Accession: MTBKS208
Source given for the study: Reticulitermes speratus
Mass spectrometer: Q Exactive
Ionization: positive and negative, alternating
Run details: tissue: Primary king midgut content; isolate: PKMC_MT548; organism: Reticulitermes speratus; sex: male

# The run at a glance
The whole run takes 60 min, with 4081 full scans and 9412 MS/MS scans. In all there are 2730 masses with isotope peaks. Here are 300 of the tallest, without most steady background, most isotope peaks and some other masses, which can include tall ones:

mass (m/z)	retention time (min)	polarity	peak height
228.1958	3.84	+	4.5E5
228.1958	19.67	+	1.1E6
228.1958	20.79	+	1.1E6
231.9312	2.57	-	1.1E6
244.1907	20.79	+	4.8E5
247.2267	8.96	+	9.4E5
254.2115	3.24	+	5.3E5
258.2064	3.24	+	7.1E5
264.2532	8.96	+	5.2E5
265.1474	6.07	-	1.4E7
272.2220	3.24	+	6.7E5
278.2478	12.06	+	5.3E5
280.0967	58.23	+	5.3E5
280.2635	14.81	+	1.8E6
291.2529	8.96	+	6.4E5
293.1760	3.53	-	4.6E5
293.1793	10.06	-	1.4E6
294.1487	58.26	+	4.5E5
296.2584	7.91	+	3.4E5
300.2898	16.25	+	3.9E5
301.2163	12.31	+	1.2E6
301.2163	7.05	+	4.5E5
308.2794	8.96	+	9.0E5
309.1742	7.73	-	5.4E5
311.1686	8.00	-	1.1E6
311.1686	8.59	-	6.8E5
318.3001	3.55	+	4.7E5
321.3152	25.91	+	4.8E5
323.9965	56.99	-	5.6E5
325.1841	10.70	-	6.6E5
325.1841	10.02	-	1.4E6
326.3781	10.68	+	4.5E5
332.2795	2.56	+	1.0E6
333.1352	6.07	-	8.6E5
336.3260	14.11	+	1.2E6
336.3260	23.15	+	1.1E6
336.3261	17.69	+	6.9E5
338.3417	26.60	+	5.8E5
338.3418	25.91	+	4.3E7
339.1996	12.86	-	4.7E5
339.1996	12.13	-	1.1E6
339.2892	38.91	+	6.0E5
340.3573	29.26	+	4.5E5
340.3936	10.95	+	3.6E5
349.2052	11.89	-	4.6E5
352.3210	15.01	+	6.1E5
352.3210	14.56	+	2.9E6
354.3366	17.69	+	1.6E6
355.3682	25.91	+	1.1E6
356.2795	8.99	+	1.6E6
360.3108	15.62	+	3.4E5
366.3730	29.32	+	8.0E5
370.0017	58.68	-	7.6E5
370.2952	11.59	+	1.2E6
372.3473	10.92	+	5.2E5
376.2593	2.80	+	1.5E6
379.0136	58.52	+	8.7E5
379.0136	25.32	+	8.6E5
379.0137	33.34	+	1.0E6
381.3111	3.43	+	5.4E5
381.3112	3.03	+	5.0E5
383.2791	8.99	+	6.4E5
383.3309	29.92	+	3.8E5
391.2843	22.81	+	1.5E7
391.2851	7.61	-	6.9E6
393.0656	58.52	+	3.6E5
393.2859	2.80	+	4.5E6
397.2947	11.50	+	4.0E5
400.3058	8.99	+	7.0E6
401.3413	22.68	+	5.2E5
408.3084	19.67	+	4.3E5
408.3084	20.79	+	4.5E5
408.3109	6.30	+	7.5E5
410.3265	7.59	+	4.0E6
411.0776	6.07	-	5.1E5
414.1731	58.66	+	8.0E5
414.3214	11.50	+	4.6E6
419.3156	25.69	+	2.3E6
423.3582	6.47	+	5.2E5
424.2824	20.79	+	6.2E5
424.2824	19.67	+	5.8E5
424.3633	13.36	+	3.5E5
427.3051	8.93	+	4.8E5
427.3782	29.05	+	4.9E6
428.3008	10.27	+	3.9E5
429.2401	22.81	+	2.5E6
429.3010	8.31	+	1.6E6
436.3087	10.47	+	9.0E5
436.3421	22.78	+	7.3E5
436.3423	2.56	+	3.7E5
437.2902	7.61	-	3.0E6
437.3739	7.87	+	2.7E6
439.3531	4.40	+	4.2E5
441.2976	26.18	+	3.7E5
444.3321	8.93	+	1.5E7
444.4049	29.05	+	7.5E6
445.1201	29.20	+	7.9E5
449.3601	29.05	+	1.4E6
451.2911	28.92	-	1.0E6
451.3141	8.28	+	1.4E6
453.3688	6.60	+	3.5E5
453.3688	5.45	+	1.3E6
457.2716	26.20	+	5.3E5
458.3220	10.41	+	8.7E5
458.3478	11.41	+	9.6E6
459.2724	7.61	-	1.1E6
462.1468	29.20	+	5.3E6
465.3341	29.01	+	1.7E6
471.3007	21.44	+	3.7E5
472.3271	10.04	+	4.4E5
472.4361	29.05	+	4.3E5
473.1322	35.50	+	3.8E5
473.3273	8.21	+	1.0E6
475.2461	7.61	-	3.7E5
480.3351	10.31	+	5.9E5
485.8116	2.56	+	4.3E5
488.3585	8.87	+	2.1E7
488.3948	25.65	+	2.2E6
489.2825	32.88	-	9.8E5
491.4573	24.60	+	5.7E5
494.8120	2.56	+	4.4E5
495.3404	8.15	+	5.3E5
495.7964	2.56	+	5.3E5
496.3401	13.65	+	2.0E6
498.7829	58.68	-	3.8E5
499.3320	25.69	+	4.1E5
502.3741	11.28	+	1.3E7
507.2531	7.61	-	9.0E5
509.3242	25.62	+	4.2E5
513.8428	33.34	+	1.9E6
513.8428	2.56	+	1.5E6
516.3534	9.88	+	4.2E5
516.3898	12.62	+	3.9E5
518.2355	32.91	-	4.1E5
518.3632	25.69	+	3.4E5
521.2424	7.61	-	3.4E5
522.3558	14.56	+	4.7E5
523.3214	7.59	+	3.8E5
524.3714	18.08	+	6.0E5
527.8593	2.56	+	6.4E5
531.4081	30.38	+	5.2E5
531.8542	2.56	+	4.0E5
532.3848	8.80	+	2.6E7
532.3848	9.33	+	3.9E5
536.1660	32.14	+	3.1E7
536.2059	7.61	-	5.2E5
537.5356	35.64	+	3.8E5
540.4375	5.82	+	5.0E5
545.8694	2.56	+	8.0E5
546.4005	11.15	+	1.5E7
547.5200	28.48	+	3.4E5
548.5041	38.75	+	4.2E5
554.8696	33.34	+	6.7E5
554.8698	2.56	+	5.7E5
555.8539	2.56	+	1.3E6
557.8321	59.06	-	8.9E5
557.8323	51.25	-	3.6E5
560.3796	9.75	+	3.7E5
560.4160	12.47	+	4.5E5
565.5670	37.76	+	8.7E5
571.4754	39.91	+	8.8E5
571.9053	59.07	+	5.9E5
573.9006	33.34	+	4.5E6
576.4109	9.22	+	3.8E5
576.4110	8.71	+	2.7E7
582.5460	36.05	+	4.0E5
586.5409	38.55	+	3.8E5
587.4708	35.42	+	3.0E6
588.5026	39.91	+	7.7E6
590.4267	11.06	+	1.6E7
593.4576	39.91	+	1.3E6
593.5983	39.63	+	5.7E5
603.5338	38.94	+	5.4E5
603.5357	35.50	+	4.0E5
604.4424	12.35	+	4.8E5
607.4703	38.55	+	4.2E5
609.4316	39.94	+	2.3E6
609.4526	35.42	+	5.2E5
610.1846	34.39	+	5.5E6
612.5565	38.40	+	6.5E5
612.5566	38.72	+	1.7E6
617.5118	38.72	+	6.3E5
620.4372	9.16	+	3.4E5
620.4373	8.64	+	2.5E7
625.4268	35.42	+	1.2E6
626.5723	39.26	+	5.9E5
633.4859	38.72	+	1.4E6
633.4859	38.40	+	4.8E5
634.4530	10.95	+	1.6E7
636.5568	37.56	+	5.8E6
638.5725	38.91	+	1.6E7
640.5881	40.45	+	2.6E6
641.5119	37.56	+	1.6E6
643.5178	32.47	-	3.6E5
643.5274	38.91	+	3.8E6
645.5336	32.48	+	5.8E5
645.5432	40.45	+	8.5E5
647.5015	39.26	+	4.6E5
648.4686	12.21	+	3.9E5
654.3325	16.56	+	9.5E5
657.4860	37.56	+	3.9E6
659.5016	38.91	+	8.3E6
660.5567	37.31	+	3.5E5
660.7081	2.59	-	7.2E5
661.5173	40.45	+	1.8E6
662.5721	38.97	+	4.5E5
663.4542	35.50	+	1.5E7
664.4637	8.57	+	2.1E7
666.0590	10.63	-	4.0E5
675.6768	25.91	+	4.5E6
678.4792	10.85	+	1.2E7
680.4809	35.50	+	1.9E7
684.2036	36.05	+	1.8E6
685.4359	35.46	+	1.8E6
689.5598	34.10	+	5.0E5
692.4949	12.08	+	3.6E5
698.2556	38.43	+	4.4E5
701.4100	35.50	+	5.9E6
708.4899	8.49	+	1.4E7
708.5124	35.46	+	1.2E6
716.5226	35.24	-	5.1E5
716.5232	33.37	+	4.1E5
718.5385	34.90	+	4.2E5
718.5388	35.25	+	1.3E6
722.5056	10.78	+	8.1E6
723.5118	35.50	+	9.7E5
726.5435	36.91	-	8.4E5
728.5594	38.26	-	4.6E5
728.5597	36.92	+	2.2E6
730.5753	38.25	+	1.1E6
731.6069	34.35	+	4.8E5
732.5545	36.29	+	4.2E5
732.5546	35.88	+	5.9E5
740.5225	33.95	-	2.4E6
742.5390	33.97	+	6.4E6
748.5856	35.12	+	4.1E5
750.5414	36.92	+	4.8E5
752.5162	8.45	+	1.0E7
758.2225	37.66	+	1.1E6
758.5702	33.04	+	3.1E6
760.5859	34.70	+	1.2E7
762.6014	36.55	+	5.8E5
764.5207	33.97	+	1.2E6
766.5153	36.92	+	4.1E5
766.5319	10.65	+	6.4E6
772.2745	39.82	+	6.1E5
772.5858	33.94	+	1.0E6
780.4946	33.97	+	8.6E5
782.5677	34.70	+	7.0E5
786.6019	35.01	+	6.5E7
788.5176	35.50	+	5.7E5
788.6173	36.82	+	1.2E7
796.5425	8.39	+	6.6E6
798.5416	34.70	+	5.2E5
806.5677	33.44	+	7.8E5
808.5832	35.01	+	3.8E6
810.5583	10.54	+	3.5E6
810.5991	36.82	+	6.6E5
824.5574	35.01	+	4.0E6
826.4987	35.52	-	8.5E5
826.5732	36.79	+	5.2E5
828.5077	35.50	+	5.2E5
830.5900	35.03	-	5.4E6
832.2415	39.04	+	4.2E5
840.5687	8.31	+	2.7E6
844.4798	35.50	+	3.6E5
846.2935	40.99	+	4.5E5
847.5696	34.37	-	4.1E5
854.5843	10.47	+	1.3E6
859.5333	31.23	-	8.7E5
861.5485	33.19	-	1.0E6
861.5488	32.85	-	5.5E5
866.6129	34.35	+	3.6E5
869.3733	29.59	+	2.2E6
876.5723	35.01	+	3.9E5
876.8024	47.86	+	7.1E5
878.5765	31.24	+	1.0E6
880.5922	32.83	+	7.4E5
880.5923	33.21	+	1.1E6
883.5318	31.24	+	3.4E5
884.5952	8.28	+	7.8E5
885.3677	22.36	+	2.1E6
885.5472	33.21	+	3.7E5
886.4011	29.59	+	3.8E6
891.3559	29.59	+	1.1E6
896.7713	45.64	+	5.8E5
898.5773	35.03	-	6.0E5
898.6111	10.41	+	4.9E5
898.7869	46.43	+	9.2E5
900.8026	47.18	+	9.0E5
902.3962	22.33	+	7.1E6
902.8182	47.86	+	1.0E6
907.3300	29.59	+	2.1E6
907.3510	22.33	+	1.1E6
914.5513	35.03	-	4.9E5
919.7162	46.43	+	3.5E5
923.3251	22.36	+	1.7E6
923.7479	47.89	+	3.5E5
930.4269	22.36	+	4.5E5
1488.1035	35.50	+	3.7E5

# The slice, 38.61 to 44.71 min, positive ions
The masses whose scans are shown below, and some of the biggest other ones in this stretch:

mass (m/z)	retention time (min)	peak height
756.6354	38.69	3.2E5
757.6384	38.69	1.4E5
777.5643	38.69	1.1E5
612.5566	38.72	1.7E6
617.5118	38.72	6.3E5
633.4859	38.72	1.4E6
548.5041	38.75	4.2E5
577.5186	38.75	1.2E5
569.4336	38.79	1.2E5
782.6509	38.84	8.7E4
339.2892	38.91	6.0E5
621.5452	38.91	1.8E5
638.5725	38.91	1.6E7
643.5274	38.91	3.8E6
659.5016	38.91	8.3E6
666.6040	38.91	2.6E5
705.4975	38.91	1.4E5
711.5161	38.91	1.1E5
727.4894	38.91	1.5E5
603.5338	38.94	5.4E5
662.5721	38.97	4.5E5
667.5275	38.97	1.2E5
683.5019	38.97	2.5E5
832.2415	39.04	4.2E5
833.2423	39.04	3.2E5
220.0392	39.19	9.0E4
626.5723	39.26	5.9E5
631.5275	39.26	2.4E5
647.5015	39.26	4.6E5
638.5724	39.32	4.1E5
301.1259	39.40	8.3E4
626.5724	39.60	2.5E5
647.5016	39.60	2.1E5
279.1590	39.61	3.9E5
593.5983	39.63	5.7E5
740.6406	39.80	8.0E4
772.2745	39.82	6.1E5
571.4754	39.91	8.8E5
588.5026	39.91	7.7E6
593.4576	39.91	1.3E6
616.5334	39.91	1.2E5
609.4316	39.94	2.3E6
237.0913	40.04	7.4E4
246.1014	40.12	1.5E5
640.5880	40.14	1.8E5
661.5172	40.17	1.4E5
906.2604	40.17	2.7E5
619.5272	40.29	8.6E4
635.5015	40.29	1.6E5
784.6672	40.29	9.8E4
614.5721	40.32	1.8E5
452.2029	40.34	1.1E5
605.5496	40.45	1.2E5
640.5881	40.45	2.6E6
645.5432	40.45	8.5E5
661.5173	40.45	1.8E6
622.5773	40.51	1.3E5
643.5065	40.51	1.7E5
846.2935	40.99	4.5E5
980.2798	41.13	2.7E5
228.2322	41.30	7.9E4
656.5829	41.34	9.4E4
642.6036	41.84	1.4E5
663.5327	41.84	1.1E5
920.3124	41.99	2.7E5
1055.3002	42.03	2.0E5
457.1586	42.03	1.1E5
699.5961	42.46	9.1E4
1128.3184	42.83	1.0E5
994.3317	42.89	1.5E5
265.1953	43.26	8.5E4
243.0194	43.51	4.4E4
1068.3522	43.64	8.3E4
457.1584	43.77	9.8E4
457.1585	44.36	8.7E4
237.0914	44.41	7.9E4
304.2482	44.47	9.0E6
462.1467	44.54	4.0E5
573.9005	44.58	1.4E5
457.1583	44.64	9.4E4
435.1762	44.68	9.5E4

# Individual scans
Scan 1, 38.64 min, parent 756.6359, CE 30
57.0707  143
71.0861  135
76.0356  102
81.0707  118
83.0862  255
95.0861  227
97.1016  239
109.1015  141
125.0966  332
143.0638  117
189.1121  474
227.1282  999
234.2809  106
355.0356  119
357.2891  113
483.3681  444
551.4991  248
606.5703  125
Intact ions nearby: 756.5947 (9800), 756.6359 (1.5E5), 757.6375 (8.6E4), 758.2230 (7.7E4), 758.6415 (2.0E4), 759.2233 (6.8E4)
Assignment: Likely formula C44H82O8 ([M+NH4]+, ion C44H86NO8+). (p = 0.95). Likely class: Glycerolipids.
Structure candidates for C44H82O8 [M+NH4]+, most likely first:
- CCCCCCCCCCCCCCCC(=O)OCC(COC(=O)CCCCCCCCCCCCCCC)OC(=O)CC(C)CCC(C)C(=O)O, p=5%
- not listed, p=95%
Peak formulas, by exact mass:
- 57.0707 C4H9+
- 71.0861 C5H11+
- 81.0707 C6H9+
- 83.0862 C6H11+
- 95.0861 C7H11+
- 97.1016 C7H13+
- 109.1015 C8H13+
- 125.0966 C8H13O+
- 189.1121 C9H17O4+
- 227.1282 C12H19O4+
- 483.3681 C28H51O6+

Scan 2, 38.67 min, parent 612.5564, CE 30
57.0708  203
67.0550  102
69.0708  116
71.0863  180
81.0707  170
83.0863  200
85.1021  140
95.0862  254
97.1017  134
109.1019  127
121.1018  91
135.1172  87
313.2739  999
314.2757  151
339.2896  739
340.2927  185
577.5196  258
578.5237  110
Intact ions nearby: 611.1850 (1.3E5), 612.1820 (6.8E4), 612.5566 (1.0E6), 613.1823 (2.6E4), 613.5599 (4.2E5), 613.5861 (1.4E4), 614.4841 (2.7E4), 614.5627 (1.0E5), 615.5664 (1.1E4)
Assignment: Fragments are those of a diacylglycerol. Mass fits DG 16:0_18:1, C37H70O5, as [M+NH4]+.
Peak formulas, by exact mass:
- 57.0708 C4H9+
- 67.0550 C5H7+
- 69.0708 C5H9+
- 71.0863 C5H11+
- 81.0707 C6H9+
- 83.0863 C6H11+
- 85.1021 C6H13+
- 95.0862 C7H11+
- 97.1017 C7H13+
- 109.1019 C8H13+
- 121.1018 C9H13+
- 135.1172 C10H15+
- 313.2739 C19H37O3+
- 339.2896 C21H39O3+
- 577.5196 C37H69O4+ (loss of H2O + NH3)

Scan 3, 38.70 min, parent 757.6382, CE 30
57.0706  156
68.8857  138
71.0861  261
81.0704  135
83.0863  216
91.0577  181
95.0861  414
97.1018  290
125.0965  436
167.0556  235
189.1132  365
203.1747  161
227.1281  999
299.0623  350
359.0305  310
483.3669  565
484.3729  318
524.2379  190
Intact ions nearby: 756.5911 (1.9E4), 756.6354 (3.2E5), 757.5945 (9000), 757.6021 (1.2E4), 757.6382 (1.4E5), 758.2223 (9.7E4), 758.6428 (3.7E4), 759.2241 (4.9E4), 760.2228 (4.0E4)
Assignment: Best ion formula, uncertain: C44H86NO8+.

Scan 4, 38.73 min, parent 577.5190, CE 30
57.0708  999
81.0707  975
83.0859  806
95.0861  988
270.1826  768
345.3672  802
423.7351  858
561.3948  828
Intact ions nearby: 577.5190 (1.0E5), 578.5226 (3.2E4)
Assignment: Appears at about the same time as scan 2, and the two masses fit one molecule, C37H70O5, as [M+NH4]+ there and [M+H-H2O]+ here. That would make the ion C37H69O4+.
Peak formulas, by exact mass:
- 57.0708 C4H9+
- 81.0707 C6H9+
- 83.0859 C6H11+
- 95.0861 C7H11+

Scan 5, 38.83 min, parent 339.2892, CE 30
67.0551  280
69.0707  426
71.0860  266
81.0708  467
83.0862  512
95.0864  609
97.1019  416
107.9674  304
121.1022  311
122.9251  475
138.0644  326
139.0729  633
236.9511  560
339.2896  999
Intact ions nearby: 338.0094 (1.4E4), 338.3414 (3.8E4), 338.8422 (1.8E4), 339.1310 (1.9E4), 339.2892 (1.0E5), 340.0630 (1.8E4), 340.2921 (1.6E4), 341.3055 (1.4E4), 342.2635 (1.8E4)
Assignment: The ion is C21H39O3+. May be an in-source fragment. (p = 0.95).
Peak formulas, by exact mass:
- 67.0551 C5H7+
- 69.0707 C5H9+
- 71.0860 C5H11+
- 81.0708 C6H9+
- 83.0862 C6H11+
- 95.0864 C7H11+
- 97.1019 C7H13+
- 121.1022 C9H13+
- 339.2896 precursor

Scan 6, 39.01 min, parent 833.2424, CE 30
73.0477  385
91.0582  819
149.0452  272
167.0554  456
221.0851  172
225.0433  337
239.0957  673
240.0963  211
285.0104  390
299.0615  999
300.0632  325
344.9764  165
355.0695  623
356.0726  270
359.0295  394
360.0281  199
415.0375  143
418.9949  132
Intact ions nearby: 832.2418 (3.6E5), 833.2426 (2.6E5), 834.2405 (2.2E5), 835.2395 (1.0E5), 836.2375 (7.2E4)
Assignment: Reads as siloxane background ion. (p = 0.95)

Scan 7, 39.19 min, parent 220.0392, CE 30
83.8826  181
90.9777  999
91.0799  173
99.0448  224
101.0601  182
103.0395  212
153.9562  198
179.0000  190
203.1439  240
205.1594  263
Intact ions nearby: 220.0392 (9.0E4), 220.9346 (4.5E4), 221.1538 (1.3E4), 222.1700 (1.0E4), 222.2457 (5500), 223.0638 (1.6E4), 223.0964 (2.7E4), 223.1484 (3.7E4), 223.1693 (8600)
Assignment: No annotation.

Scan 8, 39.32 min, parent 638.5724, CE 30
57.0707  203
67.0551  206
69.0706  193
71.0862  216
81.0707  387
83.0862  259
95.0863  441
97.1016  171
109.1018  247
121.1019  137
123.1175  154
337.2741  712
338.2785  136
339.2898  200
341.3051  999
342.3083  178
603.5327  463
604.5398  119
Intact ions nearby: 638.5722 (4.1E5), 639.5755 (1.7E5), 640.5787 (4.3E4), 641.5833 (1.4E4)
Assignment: Likely formula C39H72O5 ([M+NH4]+, ion C39H76NO5+). (p = 0.96). Likely class: Glycerolipids.
Peak formulas, by exact mass:
- 57.0707 C4H9+
- 67.0551 C5H7+
- 69.0706 C5H9+
- 71.0862 C5H11+
- 81.0707 C6H9+
- 83.0862 C6H11+
- 95.0863 C7H11+
- 97.1016 C7H13+
- 109.1018 C8H13+
- 121.1019 C9H13+
- 123.1175 C9H15+
- 337.2741 C21H37O3+
- 339.2898 C21H39O3+
- 341.3051 C21H41O3+

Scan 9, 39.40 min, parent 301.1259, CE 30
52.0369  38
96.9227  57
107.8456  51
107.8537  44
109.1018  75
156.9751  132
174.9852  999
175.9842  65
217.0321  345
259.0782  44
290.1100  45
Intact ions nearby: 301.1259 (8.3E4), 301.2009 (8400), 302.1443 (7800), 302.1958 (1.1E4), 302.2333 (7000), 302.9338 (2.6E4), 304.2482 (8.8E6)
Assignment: Candidate ion formulas, none certain: C12H22NaO7+ 0.39; C18H21O2S+ 0.25.

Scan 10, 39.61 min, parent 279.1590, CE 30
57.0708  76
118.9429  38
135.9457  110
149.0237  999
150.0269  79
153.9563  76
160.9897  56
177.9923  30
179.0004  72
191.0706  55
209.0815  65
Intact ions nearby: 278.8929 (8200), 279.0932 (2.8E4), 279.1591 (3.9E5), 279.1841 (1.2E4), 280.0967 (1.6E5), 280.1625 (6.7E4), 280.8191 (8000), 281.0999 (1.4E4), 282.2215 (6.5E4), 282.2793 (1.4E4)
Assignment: Likely formula C16H22O4 ([M+H]+, ion C16H23O4+). (p = 0.93). Likely class: Benzene and substituted derivatives. This scan alone may not settle the call.
Peak formulas, by exact mass:
- 57.0708 C4H9+
- 149.0237 C8H5O3+
- 191.0706 C11H11O3+ (loss of C5H12O)
- 209.0815 C11H13O4+ (loss of C5H10)

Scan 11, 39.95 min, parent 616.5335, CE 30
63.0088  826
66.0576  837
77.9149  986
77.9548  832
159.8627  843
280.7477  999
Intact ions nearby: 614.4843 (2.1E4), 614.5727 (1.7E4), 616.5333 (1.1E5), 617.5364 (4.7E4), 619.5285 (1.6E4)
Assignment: Reads as inorganic or metal-containing ion. (p = 0.65)

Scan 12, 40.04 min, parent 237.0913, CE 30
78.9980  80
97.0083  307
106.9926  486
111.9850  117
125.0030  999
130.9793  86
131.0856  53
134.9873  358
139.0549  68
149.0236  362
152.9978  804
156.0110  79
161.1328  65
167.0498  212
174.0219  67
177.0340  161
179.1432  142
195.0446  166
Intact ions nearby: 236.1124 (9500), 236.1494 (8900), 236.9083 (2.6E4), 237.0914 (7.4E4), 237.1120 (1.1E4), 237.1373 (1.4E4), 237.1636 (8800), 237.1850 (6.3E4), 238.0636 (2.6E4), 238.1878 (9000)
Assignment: Not annotated. The spectrum may be mixed.

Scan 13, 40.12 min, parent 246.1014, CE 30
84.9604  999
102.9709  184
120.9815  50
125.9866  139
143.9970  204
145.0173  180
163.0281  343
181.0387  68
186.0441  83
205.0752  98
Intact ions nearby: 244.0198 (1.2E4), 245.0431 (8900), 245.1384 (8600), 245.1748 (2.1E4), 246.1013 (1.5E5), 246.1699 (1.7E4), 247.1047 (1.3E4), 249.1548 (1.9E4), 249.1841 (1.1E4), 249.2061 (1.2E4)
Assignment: Probably not a sample metabolite as such: calcium adduct ion, CaC9H20NO4+. (p = 0.85)

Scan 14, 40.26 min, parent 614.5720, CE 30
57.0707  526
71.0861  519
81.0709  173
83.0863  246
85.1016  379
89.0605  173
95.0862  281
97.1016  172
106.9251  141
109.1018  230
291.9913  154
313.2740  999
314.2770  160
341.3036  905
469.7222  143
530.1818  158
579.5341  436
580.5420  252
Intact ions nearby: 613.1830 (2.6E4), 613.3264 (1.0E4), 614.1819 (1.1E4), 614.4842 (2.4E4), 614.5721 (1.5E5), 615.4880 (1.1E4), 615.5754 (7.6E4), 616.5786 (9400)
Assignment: Best ion formula, uncertain: C37H76NO5+.
Peak formulas, by exact mass:
- 57.0707 C4H9+
- 71.0861 C5H11+
- 81.0709 C6H9+
- 83.0863 C6H11+
- 85.1016 C6H13+
- 95.0862 C7H11+
- 97.1016 C7H13+
- 109.1018 C8H13+
- 313.2740 C19H37O3+

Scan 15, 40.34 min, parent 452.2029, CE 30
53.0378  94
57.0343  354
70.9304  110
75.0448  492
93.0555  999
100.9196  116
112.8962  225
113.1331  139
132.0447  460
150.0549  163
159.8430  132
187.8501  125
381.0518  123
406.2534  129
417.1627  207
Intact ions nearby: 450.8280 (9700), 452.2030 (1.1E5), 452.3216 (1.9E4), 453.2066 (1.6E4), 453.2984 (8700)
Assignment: Likely formula C21H26N2O8 ([M+NH4]+, ion C21H30N3O8+). (p = 0.88). Likely class: Benzene and substituted derivatives. This scan alone may not settle the call.
Structure candidates for C21H26N2O8 [M+NH4]+, most likely first:
- O=C(Nc1ccc(Cc2ccc(NC(=O)OCC(O)CO)cc2)cc1)OCC(O)CO (in silico), p=17%
- O=C(Nc1ccc(Cc2ccc(NC(=O)OC(CO)CO)cc2)cc1)OC(CO)CO, p=5%
- not listed, p=78%
Peak formulas, by exact mass:
- 53.0378 C4H5+
- 57.0343 C3H5O+
- 75.0448 C3H7O2+
- 93.0555 C3H9O3+
- 113.1331 C8H17+
- 132.0447 C8H6NO+
- 150.0549 C8H8NO2+

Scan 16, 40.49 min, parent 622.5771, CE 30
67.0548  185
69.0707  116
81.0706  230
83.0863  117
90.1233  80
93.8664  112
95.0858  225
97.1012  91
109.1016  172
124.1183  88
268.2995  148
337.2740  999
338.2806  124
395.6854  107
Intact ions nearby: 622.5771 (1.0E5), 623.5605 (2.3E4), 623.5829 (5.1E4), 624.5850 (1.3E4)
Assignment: Best ion formula, uncertain: C39H76NO4+. Another ion of the same compound would help confirm this. (p = 0.76).
Peak formulas, by exact mass:
- 67.0548 C5H7+
- 69.0707 C5H9+
- 81.0706 C6H9+
- 83.0863 C6H11+
- 95.0858 C7H11+
- 97.1012 C7H13+
- 109.1016 C8H13+
- 337.2740 C21H37O3+

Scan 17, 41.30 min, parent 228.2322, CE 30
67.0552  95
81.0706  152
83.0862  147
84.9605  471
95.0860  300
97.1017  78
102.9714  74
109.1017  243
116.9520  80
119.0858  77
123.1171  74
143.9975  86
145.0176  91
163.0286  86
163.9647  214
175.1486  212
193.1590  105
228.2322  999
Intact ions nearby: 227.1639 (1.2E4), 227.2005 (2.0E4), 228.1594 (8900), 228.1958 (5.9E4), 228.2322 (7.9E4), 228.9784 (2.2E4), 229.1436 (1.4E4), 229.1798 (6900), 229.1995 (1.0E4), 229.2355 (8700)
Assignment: The ion is C14H30NO+. The spectrum may be mixed.

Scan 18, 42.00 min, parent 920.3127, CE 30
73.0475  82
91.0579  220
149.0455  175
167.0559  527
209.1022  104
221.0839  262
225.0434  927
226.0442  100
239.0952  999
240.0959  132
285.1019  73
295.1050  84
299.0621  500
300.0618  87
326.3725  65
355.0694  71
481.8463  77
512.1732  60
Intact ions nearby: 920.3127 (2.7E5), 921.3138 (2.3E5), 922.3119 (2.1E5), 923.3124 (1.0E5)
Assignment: Reads as siloxane background ion. (p = 0.95)

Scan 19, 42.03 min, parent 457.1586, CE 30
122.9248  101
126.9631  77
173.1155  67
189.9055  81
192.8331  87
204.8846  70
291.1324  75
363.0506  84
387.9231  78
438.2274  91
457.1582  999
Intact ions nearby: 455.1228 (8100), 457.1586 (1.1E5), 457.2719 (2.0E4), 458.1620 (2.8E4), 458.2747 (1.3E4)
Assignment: Best ion formula, uncertain: C21H26N2NaO8+. Another ion of the same compound would help confirm this.

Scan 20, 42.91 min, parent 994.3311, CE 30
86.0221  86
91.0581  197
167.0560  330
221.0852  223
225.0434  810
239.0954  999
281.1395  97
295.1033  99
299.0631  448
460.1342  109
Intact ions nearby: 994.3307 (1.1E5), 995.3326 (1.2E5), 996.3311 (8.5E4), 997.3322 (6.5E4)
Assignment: Reads as siloxane background ion. (p = 0.95)

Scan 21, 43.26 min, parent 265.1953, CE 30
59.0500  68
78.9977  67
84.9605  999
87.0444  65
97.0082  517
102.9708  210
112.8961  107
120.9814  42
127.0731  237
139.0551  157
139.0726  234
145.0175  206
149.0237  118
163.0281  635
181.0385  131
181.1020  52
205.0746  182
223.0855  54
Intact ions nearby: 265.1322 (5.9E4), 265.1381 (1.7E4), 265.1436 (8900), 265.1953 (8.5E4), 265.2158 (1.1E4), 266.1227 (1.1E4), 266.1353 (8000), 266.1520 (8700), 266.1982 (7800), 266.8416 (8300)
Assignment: Unassigned. The spectrum may be mixed.

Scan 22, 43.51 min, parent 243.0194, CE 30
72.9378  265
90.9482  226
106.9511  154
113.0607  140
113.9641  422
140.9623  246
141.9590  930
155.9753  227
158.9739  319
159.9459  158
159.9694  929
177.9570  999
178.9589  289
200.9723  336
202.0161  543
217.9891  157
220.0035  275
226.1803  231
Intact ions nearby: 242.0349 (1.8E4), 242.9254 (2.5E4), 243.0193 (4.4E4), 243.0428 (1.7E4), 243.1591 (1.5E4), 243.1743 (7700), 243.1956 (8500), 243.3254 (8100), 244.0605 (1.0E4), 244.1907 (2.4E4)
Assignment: Reads as inorganic or metal-containing ion. (p = 0.80) The spectrum may be mixed.

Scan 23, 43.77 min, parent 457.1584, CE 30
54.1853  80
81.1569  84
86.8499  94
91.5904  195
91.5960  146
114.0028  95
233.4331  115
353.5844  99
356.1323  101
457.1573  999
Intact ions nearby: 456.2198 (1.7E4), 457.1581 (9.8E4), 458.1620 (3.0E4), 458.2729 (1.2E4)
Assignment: Best ion formula, uncertain: C21H26N2NaO8+. Another ion of the same compound would help confirm this.

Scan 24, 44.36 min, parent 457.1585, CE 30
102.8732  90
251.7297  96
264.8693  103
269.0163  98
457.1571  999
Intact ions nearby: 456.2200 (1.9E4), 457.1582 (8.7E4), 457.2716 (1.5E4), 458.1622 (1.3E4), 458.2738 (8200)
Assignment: Best ion formula, uncertain: C21H26N2NaO8+. Another ion of the same compound would help confirm this.

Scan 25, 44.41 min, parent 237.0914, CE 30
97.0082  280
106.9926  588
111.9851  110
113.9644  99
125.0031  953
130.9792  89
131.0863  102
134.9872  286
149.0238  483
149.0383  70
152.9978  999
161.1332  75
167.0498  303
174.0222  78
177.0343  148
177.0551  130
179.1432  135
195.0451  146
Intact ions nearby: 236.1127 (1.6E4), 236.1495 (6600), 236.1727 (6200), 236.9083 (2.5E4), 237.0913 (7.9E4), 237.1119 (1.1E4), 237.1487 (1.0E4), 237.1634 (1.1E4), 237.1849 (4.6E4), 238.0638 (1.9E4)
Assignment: No confident match or formula. The spectrum may be mixed.

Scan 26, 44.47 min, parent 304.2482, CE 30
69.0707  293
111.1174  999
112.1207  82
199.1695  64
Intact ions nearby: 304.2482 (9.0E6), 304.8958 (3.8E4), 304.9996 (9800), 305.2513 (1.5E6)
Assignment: Likely 2,2,4-Trimethyl-1,3-pentadienol diisobutyrate, CC(C)C(=O)OCC(C)(C)C(OC(=O)C(C)C)C(C)C (C16H30O4, [M+NH4]+). (p = 0.87). Likely class: Carboxylic acids and derivatives.
Structure candidates for C16H30O4 [M+NH4]+, most likely first:
- 2,2,4-Trimethyl-1,3-pentadienol diisobutyrate, CC(C)C(=O)OCC(C)(C)C(OC(=O)C(C)C)C(C)C, p=87%
- (3-butanoyloxy-2,2,4-trimethylpentyl) butanoate, CCCC(=O)OCC(C)(C)C(OC(=O)CCC)C(C)C, p=4%
- not listed, p=9%
Peak formulas, by exact mass:
- 69.0707 C5H9+
- 111.1174 C8H15+
- 199.1695 C12H23O2+

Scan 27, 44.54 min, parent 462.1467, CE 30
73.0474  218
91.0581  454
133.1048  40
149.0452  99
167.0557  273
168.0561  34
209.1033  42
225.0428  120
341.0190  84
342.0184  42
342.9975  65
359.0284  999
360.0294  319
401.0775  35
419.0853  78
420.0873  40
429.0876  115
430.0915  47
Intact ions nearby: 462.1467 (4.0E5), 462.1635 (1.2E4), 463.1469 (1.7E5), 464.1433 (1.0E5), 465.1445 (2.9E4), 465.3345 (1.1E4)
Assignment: Reads as siloxane background ion. (p = 0.95)

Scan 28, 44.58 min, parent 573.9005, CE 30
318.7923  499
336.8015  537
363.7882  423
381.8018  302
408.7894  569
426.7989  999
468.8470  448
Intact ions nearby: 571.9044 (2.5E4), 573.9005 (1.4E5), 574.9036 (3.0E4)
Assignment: Reads as inorganic or metal-containing ion. (p = 0.80)

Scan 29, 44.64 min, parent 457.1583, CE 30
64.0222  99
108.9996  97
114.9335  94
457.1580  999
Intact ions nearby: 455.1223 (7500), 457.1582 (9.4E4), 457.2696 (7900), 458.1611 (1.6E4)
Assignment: Best ion formula, uncertain: C21H26N2NaO8+. Another ion of the same compound would help confirm this.

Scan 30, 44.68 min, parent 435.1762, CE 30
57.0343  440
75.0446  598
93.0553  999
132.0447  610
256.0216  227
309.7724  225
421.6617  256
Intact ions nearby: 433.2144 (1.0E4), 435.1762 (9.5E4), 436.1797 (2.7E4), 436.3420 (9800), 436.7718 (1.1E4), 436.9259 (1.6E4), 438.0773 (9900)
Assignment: Best ion formula, uncertain: C21H27N2O8+. (p = 0.63).
Structure candidates for C21H26N2O8 [M+H]+, most likely first:
- O=C(Nc1ccc(Cc2ccc(NC(=O)OCC(O)CO)cc2)cc1)OCC(O)CO (in silico), p=18%
- not listed, p=82%
Peak formulas, by exact mass:
- 57.0343 C3H5O+
- 75.0446 C3H7O2+
- 93.0553 C3H9O3+
- 132.0447 C8H6NO+
- 256.0216 C10H8O8+•

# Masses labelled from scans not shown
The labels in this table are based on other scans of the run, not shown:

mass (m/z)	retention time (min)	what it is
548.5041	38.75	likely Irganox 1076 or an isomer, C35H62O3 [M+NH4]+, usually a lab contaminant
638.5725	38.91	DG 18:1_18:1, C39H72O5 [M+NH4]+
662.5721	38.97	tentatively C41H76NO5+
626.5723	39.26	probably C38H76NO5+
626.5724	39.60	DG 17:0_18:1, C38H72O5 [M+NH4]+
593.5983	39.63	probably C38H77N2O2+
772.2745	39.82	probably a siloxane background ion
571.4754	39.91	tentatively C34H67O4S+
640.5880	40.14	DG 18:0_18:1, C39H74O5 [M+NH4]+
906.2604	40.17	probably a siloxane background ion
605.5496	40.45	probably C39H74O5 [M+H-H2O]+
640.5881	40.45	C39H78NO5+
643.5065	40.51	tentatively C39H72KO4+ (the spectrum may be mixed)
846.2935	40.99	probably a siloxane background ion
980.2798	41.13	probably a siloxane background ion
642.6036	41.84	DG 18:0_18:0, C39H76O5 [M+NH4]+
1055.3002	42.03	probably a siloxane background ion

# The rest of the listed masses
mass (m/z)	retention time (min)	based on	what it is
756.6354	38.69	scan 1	probably C44H82O8 [M+NH4]+
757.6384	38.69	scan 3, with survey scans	probably an isotope peak of 756.6354
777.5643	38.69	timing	probably [M+K]+ of the molecule that gives 756.6354 (C44H82O8)
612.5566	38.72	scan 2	DG 16:0_18:1, C37H70O5 [M+NH4]+
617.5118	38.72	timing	probably [M+Na]+ of the molecule that gives 612.5566 (DG 16:0_18:1)
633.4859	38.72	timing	probably [M+K]+ of the molecule that gives 612.5566 (DG 16:0_18:1)
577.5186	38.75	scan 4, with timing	probably [M+H-H2O]+ of the molecule that gives 612.5566 (DG 16:0_18:1)
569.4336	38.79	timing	probably [M+K]+ of the molecule that gives 548.5041 (likely Irganox 1076 or an isomer), usually a lab contaminant
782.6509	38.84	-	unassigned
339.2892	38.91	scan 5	C21H39O3+
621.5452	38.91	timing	probably [M+H]+ of the molecule that gives 638.5725 (DG 18:1_18:1)
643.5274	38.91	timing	probably [M+Na]+ of the molecule that gives 638.5725 (DG 18:1_18:1)
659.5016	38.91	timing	probably [M+K]+ of the molecule that gives 638.5725 (DG 18:1_18:1)
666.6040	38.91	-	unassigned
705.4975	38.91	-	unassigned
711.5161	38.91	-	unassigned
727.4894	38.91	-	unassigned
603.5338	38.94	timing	probably [M+H-H2O]+ of the molecule that gives 638.5725 (DG 18:1_18:1)
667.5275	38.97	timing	probably [M+Na]+ of the molecule that gives 662.5721 (tentatively C41H72O5)
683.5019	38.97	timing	probably [M+K]+ of the molecule that gives 662.5721 (tentatively C41H72O5)
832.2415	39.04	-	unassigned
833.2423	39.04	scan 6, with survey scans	probably an isotope peak of 832.2415
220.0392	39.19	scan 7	unassigned
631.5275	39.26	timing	probably [M+Na]+ of the molecule that gives 626.5723 (C38H72O5)
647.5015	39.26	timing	probably [M+K]+ of the molecule that gives 626.5723 (C38H72O5)
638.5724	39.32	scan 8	probably C39H72O5 [M+NH4]+
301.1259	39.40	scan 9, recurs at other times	unassigned (perhaps background, or a peak's tail)
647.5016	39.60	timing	probably [M+K]+ of the molecule that gives 626.5724 (DG 17:0_18:1)
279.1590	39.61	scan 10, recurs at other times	probably C16H22O4 [M+H]+ (perhaps background, or a peak's tail)
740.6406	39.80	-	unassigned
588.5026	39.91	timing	probably [M+NH4]+ of the molecule that gives 571.4754 (tentatively C34H66O4S)
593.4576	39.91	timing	probably [M+Na]+ of the molecule that gives 571.4754 (tentatively C34H66O4S)
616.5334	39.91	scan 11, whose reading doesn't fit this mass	unassigned
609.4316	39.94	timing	probably [M+K]+ of the molecule that gives 571.4754 (tentatively C34H66O4S)
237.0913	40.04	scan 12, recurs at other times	unassigned (perhaps background, or a peak's tail)
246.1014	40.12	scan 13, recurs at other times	probably a calcium adduct ion (perhaps background, or a peak's tail)
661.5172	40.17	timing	probably [M+K]+ of the molecule that gives 640.5880 (DG 18:0_18:1)
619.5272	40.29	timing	probably [M+Na]+ of the molecule that gives 614.5721 (tentatively C37H72O5)
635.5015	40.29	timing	probably [M+K]+ of the molecule that gives 614.5721 (tentatively C37H72O5)
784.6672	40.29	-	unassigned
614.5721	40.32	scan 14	tentatively C37H76NO5+, which with 619.5272 and 635.5015 fits [M+NH4]+ of C37H72O5
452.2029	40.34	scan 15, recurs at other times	probably C21H26N2O8 [M+NH4]+ (perhaps background, or a peak's tail)
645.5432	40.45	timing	probably [M+Na]+ of the molecule that gives 640.5881 (C39H74O5)
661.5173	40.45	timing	probably [M+K]+ of the molecule that gives 640.5881 (C39H74O5)
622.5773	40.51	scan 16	tentatively C39H76NO4+
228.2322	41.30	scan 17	probably C14H30NO+ (the spectrum may be mixed)
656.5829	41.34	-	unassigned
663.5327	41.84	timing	probably [M+K]+ of the molecule that gives 642.6036 (DG 18:0_18:0)
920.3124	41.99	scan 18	probably a siloxane background ion
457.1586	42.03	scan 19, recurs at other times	tentatively C21H26N2NaO8+ (perhaps background, or a peak's tail)
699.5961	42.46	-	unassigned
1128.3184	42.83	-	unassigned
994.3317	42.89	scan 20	probably a siloxane background ion
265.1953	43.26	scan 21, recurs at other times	unassigned (perhaps background, or a peak's tail)
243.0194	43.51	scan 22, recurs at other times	probably an inorganic or metal-containing ion (perhaps background, or a peak's tail)
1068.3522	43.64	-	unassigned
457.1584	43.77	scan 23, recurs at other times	tentatively C21H26N2NaO8+ (perhaps background, or a peak's tail)
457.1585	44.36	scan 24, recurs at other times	tentatively C21H26N2NaO8+ (perhaps background, or a peak's tail)
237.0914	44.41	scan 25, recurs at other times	unassigned (perhaps background, or a peak's tail)
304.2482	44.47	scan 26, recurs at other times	likely 2,2,4-Trimethyl-1,3-pentadienol diisobutyrate, C16H30O4 [M+NH4]+, usually a lab contaminant (perhaps background, or a peak's tail)
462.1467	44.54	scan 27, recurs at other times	probably a siloxane background ion (perhaps background, or a peak's tail)
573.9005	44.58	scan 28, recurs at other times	probably an inorganic or metal-containing ion (perhaps background, or a peak's tail)
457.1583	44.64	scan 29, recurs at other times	tentatively C21H26N2NaO8+ (perhaps background, or a peak's tail)
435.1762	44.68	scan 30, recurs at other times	tentatively C21H27N2O8+ (perhaps background, or a peak's tail)

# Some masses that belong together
- At 38.69 min, 2 masses probably come from one molecule, C44H82O8: 756.6354 [M+NH4]+ and 777.5643 [M+K]+.
- At 38.72 min, 4 masses probably come from one molecule, DG 16:0_18:1 (C37H70O5): 612.5566 [M+NH4]+, 617.5118 [M+Na]+, 633.4859 [M+K]+ and 577.5186 [M+H-H2O]+.
- At 38.75 min, 2 masses probably come from one molecule, likely Irganox 1076 or an isomer (C35H62O3), usually a lab contaminant: 548.5041 [M+NH4]+ and 569.4336 [M+K]+.
- At 38.91 min, 5 masses probably come from one molecule, DG 18:1_18:1 (C39H72O5): 638.5725 [M+NH4]+, 621.5452 [M+H]+, 643.5274 [M+Na]+, 659.5016 [M+K]+ and 603.5338 [M+H-H2O]+.
- At 38.97 min, 3 masses probably come from one molecule, C41H72O5: 662.5721 [M+NH4]+, 667.5275 [M+Na]+ and 683.5019 [M+K]+.
- At 39.26 min, 3 masses probably come from one molecule, C38H72O5: 626.5723 [M+NH4]+, 631.5275 [M+Na]+ and 647.5015 [M+K]+.
- At 39.60 min, 2 masses probably come from one molecule, DG 17:0_18:1 (C38H72O5): 626.5724 [M+NH4]+ and 647.5016 [M+K]+.
- At 39.91 min, 4 masses probably come from one molecule, C34H66O4S: 571.4754 [M+H]+, 593.4576 [M+Na]+, 588.5026 [M+NH4]+ and 609.4316 [M+K]+.
- At 40.14 min, 2 masses probably come from one molecule, DG 18:0_18:1 (C39H74O5): 640.5880 [M+NH4]+ and 661.5172 [M+K]+.
- At 40.32 min, 3 masses probably come from one molecule, C37H72O5: 614.5721 [M+NH4]+, 619.5272 [M+Na]+ and 635.5015 [M+K]+.
- At 40.45 min, 3 masses probably come from one molecule, C39H74O5: 640.5881 [M+NH4]+, 645.5432 [M+Na]+ and 661.5173 [M+K]+.
- At 41.84 min, 2 masses probably come from one molecule, DG 18:0_18:0 (C39H76O5): 642.6036 [M+NH4]+ and 663.5327 [M+K]+.